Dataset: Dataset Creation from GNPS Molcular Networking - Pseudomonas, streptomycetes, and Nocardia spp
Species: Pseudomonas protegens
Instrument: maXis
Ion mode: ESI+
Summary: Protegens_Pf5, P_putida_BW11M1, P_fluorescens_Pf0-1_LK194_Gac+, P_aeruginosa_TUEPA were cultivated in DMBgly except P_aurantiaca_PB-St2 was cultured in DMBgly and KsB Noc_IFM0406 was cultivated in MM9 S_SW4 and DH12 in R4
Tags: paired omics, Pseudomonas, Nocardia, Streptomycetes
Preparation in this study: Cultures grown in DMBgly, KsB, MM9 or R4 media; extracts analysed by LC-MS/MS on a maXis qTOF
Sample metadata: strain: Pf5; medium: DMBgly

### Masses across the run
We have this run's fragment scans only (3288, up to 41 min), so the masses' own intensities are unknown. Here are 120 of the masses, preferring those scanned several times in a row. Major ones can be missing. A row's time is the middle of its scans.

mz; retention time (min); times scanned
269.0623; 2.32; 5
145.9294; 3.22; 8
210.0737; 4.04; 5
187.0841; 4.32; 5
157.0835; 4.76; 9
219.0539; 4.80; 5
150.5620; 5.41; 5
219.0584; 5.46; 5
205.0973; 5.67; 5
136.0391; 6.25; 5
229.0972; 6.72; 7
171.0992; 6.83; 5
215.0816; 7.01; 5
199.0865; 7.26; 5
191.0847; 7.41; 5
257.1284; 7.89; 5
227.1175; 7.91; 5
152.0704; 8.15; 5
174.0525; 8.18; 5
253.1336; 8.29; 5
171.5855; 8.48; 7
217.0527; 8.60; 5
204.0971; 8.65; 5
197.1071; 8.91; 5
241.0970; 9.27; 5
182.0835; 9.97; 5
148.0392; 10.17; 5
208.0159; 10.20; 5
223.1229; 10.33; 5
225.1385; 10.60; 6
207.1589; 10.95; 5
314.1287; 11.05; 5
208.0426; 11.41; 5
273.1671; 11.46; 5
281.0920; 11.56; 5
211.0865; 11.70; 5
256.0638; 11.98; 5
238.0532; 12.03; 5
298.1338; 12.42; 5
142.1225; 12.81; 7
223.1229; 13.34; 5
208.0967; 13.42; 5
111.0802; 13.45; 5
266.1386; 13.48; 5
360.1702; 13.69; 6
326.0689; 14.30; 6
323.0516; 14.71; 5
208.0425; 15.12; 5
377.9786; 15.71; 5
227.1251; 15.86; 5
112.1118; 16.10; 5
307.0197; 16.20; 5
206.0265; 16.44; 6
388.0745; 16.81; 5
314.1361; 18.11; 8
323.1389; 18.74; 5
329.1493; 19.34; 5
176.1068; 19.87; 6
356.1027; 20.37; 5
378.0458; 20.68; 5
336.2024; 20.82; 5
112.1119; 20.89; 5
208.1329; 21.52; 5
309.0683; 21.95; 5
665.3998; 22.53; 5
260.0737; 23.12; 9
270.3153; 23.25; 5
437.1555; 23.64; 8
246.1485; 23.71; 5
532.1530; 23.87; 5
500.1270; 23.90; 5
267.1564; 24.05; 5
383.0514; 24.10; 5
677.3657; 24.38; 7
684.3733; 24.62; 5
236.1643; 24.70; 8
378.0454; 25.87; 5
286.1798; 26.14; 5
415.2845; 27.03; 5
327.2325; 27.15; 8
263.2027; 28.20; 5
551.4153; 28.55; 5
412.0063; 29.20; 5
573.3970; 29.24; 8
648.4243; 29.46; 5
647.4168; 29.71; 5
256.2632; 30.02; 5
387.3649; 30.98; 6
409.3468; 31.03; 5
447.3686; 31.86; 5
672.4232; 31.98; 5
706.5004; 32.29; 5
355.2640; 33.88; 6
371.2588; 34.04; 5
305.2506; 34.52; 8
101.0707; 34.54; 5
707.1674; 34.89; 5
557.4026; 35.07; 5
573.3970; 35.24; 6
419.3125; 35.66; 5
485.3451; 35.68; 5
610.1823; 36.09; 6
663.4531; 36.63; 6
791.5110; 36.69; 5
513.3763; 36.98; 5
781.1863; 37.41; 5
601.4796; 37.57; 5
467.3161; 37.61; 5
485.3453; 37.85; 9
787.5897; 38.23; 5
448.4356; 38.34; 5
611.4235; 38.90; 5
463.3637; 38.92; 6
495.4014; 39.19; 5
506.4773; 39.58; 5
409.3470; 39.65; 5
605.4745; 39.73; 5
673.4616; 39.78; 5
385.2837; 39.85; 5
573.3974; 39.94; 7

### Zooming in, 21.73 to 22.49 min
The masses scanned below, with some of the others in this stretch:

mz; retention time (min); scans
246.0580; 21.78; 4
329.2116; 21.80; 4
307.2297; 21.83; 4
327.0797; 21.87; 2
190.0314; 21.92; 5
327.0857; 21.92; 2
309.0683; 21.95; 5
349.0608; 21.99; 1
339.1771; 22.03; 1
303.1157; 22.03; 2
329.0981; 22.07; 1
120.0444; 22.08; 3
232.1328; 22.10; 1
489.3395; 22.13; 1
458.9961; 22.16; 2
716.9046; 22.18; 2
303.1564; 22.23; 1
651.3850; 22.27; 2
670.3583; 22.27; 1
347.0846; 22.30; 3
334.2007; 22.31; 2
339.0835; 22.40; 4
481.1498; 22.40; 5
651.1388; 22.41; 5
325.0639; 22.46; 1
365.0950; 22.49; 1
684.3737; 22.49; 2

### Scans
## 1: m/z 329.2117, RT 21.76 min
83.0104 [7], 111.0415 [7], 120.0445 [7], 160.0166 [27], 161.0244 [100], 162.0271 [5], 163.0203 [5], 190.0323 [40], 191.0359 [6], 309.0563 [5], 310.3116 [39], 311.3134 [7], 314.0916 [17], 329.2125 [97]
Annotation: [M+Na]+ of C16H34O3S; a weak lead is 2-(2-dodecylsulfinylethoxy)ethanol, CCCCCCCCCCCCS(=O)CCOCCO or something close to it. This scan alone may not settle the call.
Peak formulas, by exact mass: 83.0104: C2H4NaO2+; 111.0415: C4H8NaO2+; 329.2125: C16H34NaO3S+ precursor

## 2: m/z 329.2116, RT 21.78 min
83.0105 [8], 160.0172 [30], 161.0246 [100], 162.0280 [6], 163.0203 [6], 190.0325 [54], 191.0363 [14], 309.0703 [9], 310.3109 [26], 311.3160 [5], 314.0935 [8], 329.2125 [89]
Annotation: [M+Na]+ of C16H34O3S; a weak lead is 2-(2-dodecylsulfinylethoxy)ethanol, CCCCCCCCCCCCS(=O)CCOCCO or something close to it. Likely class: Organooxygen compounds. This scan alone may not settle the call.
Peak formulas, by exact mass: 83.0105: C2H4NaO2+; 161.0246: C4H10NaO3S+ (C12H24 lost); 329.2125: C16H34NaO3S+ precursor

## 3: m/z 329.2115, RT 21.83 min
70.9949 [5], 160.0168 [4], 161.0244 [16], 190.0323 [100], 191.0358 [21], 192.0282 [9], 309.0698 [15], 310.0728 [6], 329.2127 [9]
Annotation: Composition C16H34NaO3S+; not identified further. This scan alone may not settle the call. Some main peaks are unassigned, so the spectrum may be mixed.

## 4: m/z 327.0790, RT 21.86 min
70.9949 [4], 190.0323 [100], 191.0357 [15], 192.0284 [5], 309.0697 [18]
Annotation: Ion C17H15N2O3S+, likely [M+H]+ of C17H14N2O3S; structure open. Likely class: Benzene and substituted derivatives.
Peak formulas, by exact mass: 70.9949: C3H3S+; 190.0323: C10H8NOS+ (C7H7NO2 lost); 309.0697: C17H13N2O2S+ (H2O lost)

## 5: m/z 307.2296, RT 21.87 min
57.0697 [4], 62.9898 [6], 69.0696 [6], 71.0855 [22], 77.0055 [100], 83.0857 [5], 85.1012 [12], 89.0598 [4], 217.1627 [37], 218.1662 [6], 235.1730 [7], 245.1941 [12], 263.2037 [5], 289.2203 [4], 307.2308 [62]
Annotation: Appears at about the same time as scan 1, and together they fit one molecule, C16H34O3S, as [M+Na]+ there and [M+H]+ here. [M+H]+ of C16H34O3S; a weak lead is 2-(2-dodecylsulfinylethoxy)ethanol, CCCCCCCCCCCCS(=O)CCOCCO or something close to it.
Peak formulas, by exact mass: 57.0697: C4H9+; 62.9898: CH3OS+; 69.0696: C5H9+; 71.0855: C5H11+; 77.0055: C2H5OS+; 83.0857: C6H11+; 85.1012: C6H13+; 217.1627: C12H25OS+ (C4H10O2 lost); 235.1730: C12H27O2S+ (C4H8O lost); 245.1941: C14H29OS+ (C2H6O2 lost); 263.2037: C14H31O2S+ (C2H4O lost); 289.2203: C16H33O2S+ (H2O lost); 307.2308: C16H35O3S+ precursor
Structure candidates for C16H34O3S [M+H]+, most likely first: 2-(2-dodecylsulfinylethoxy)ethanol, CCCCCCCCCCCCS(=O)CCOCCO (0.46); other (0.54)

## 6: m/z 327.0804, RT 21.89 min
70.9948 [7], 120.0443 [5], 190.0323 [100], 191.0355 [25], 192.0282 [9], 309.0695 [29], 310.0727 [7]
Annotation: Ion C17H15N2O3S+, likely [M+H]+ of C17H14N2O3S; structure open. Likely class: Benzene and substituted derivatives.
Peak formulas, by exact mass: 70.9948: C3H3S+; 120.0443: C7H6NO+; 190.0323: C10H8NOS+ (C7H7NO2 lost); 309.0695: C17H13N2O2S+ (H2O lost)

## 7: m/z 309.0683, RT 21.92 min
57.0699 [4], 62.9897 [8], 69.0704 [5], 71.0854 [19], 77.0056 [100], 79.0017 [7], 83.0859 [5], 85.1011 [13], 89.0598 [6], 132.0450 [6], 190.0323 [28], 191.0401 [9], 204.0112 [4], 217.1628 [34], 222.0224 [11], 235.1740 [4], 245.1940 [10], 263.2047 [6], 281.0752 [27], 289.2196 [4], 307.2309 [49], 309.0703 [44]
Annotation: Composition C17H13N2O2S+; not identified further. This ion alone may not settle the call.
Peak formulas, by exact mass: 62.9897: CH3OS+; 77.0056: C2H5OS+; 132.0450: C8H6NO+ (C9H7NOS lost); 190.0323: C10H8NOS+ (C7H5NO lost); 204.0112: C10H6NO2S+ (C7H7N lost); 281.0752: C16H13N2OS+ (CO lost); 309.0703: C17H13N2O2S+ precursor

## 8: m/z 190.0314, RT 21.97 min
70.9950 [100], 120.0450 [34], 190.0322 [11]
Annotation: Best ion formula, uncertain: C10H8NOS+.
Peak formulas, by exact mass: 70.9950: C3H3S+ (C7H5NO lost); 120.0450: C7H6NO+ (C3H2S lost); 190.0322: C10H8NOS+ precursor

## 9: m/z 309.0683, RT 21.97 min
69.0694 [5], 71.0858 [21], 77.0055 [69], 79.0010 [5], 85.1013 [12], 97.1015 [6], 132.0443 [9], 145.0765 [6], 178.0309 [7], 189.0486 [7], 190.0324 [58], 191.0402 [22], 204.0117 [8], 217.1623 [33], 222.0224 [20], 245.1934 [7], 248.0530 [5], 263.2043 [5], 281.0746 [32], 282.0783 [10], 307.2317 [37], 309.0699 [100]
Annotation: Precursor loses CO to 281.0746. Small ions: 145.0765 C9H9N2+, 97.1015 C7H13+, 85.1013 C6H13+, 71.0858 C5H11+, 69.0694 C5H9+.

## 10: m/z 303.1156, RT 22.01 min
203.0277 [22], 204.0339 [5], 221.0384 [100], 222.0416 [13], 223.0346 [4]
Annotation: Best ion formula, uncertain: C16H19N2O2S+.
Peak formulas, by exact mass: 203.0277: C10H7N2OS+ (C6H12O lost); 221.0384: C10H9N2O2S+ (C6H10 lost)

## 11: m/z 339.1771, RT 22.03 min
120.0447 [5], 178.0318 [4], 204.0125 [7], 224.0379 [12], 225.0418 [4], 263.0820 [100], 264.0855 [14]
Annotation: Best ion formula, uncertain: C16H28NaO6+. This scan alone may not settle the call. Some main peaks are unassigned, so the spectrum may be mixed.

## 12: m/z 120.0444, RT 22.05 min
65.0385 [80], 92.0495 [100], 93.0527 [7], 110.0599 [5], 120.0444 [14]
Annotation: Likely 2-Aminobenzoic acid, Nc1ccccc1C(=O)O or a close isomer (C7H7NO2, [M+H-H2O]+).
Peak formulas, by exact mass: 65.0385: C5H5+ (C2HNO lost); 92.0495: C6H6N+ (CO lost); 120.0444: C7H6NO+ precursor
Structure candidates for C7H7NO2 [M+H-H2O]+, most likely first: 2-Aminobenzoic acid, Nc1ccccc1C(=O)O (0.47); other (0.53)

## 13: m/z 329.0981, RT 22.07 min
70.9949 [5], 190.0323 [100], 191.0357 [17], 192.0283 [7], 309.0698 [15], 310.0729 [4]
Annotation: Tentative formulas, best first: C14H21N2O3S2+ 0.19.

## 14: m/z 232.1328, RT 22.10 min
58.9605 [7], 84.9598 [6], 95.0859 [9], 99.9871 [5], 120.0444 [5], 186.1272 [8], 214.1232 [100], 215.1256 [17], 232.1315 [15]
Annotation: Precursor loses H2O to 214.1232. Tentative formulas, best first: C14H18NO2+ 0.90. If right, neutral C14H17NO2, [M+H]+. If C14H18NO2+: fragment formulas: 214.1232 C14H16NO+, 186.1272 C13H16N+, 120.0444 C7H6NO+, 95.0859 C7H11+.

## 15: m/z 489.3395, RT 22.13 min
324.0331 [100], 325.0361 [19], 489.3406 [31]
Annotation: Composition C24H50NaO8+; not identified further. This ion alone may not settle the call. Some main peaks are unassigned, so the spectrum may be mixed.

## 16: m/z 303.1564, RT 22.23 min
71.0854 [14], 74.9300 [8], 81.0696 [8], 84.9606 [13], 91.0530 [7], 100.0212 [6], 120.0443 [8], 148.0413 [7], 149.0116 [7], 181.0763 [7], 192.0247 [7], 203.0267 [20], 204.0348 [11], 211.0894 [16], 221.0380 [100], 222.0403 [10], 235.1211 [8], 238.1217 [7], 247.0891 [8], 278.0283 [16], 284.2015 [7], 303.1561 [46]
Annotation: Best ion formula, uncertain: C16H24NaO4+. Some main peaks are unassigned, so the spectrum may be mixed.

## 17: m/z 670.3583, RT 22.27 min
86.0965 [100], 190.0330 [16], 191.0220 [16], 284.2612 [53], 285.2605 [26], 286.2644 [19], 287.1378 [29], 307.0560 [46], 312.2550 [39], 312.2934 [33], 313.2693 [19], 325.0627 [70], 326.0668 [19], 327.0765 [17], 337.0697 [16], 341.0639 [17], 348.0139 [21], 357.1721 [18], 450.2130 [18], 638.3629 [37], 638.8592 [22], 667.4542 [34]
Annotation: Small ions: 86.0965 C5H12N+. Possible markers: 86.0965 (leucine or isoleucine immonium).

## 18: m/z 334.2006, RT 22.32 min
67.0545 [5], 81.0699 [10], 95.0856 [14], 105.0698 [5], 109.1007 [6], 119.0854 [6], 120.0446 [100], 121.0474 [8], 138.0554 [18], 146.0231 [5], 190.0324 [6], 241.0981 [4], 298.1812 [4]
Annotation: Ion C19H28NO4+, likely [M+H]+ of C19H27NO4; structure open.
Peak formulas, by exact mass: 67.0545: C5H7+; 81.0699: C6H9+; 95.0856: C7H11+; 105.0698: C8H9+; 109.1007: C8H13+; 119.0854: C9H11+; 120.0446: C7H6NO+; 138.0554: C7H8NO2+ (C12H20O2 lost); 298.1812: C19H24NO2+ (2 H2O lost)

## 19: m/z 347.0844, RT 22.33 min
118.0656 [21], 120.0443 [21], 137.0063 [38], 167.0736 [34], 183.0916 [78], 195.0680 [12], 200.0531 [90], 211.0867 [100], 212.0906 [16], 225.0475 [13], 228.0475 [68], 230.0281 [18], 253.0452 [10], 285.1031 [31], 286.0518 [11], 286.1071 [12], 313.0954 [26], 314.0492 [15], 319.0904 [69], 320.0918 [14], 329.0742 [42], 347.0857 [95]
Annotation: Ion C20H15N2O2S+, likely [M+H]+ of C20H14N2O2S; structure open.
Peak formulas, by exact mass: 118.0656: C8H8N+; 120.0443: C7H6NO+; 137.0063: C7H5OS+; 167.0736: C12H9N+•; 183.0916: C12H11N2+ (C8H4O2S lost); 195.0680: C13H9NO+•; 200.0531: C12H10NS+ (C8H5NO2 lost); 211.0867: C13H11N2O+ (C7H4OS lost); 225.0475: C13H9N2S+ (C7H6O2 lost); 228.0475: C13H10NOS+ (C7H5NO lost); 230.0281: C12H8NO2S+ (C8H7N lost); 285.1031: C19H13N2O+ (CH2OS lost); 319.0904: C19H15N2OS+ (CO lost); 329.0742: C20H13N2OS+ (H2O lost); 347.0857: C20H15N2O2S+ precursor

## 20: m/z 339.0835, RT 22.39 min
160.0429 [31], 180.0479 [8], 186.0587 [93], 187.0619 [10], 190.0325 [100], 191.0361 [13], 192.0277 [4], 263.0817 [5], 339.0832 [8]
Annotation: Tentative: Pyochelin Methyl Ester (C15H18N2O3S2, [M+H]+), Oc1ccccc1C1=NC(C2SCC(C(=O)OC)N2C)CS1, or a close isomer. Class: Organic acids and derivatives > Carboxylic acids and derivatives.
Peak formulas, by exact mass: 160.0429: C6H10NO2S+ (C9H9NOS lost); 180.0479: C9H10NOS+ (C6H9NO2S lost); 186.0587: C8H12NO2S+ (C7H7NOS lost); 190.0325: C10H8NOS+ (C5H11NO2S lost); 339.0832: C15H19N2O3S2+ precursor

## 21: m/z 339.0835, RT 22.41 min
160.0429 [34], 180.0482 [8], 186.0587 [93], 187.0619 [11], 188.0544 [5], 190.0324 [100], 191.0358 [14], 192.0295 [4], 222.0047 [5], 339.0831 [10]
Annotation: C15H18N2O3S2, [M+H]+: Pyochelin Methyl Ester or an isomer (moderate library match). COC(=O)C1CSC(C2CSC(c3ccccc3O)=N2)N1C. Belongs to Organic acids and derivatives > Carboxylic acids and derivatives.
Peak formulas, by exact mass: 160.0429: C6H10NO2S+ (C9H9NOS lost); 180.0482: C9H10NOS+ (C6H9NO2S lost); 186.0587: C8H12NO2S+ (C7H7NOS lost); 190.0324: C10H8NOS+ (C5H11NO2S lost); 222.0047: C10H8NOS2+ (C5H11NO2 lost); 339.0831: C15H19N2O3S2+ precursor

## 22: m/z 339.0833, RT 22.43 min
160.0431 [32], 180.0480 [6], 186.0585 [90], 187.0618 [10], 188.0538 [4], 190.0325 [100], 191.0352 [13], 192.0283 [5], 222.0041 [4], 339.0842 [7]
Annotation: Tentative: Pyochelin Methyl Ester (C15H18N2O3S2, [M+H]+), COC(=O)C1CSC(C2CSC(c3ccccc3O)=N2)N1C, or a close isomer. Compound class: Organic acids and derivatives / Carboxylic acids and derivatives.
Peak formulas, by exact mass: 160.0431: C6H10NO2S+ (C9H9NOS lost); 180.0480: C9H10NOS+ (C6H9NO2S lost); 186.0585: C8H12NO2S+ (C7H7NOS lost); 190.0325: C10H8NOS+ (C5H11NO2S lost); 222.0041: C10H8NOS2+ (C5H11NO2 lost); 339.0842: C15H19N2O3S2+ precursor

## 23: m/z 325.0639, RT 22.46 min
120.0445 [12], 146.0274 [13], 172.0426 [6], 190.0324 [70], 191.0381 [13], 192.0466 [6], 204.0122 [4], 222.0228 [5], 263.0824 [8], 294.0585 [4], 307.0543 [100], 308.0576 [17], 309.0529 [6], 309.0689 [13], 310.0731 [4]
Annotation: Ion C17H13N2O3S+, likely [M+H]+ of C17H12N2O3S; structure open.
Peak formulas, by exact mass: 120.0445: C7H6NO+; 190.0324: C10H8NOS+ (C7H5NO2 lost); 204.0122: C10H6NO2S+ (C7H7NO lost); 222.0228: C10H8NO3S+ (C7H5N lost); 263.0824: C16H11N2O2+ (CH2OS lost); 307.0543: C17H11N2O2S+ (H2O lost)
Structure candidates for C17H12N2O3S [M+H]+, most likely first: O=C(O)c1ccccc1N=Cc1csc(-c2ccccc2O)n1 (in silico) (0.12); other (0.88)

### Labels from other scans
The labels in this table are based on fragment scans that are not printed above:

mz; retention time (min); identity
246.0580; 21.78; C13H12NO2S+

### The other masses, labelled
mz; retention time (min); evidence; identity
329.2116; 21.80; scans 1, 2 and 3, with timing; probably [M+Na]+ of the molecule that gives 307.2297 (tentatively 2-(2-dodecylsulfinylethoxy)ethanol or an isomer)
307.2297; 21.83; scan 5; tentatively 2-(2-dodecylsulfinylethoxy)ethanol or an isomer, C16H34O3S [M+H]+
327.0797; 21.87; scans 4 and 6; probably C17H14N2O3S [M+H]+
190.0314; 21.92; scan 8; tentatively C10H8NOS+
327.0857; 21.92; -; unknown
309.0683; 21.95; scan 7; probably C17H13N2O2S+
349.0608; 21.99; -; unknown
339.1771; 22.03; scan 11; tentatively C16H28NaO6+ (the spectrum may be mixed)
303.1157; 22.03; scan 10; tentatively C16H19N2O2S+
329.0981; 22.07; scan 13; unknown
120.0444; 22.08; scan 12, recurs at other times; likely 2-Aminobenzoic acid or an isomer, C7H7NO2 [M+H-H2O]+ (perhaps background, or a peak's tail)
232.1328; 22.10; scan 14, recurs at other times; unknown (perhaps background, or a peak's tail)
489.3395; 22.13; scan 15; probably C24H50NaO8+ (the spectrum may be mixed)
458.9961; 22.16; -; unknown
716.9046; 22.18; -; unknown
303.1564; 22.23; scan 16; tentatively C16H24NaO4+ (the spectrum may be mixed)
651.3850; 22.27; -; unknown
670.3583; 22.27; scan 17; unknown
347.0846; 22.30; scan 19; probably C20H14N2O2S [M+H]+
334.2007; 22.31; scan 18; probably C19H27NO4 [M+H]+
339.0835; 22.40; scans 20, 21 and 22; tentatively Pyochelin Methyl Ester or an isomer, C15H18N2O3S2 [M+H]+
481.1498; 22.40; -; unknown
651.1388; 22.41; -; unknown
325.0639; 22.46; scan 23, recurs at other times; probably C17H12N2O3S [M+H]+ (perhaps background, or a peak's tail)
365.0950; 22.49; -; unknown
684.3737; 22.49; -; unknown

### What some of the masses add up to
- At 21.83 min, 2 masses probably come from one molecule, tentatively 2-(2-dodecylsulfinylethoxy)ethanol or an isomer (C16H34O3S): 307.2297 [M+H]+ and 329.2116 [M+Na]+.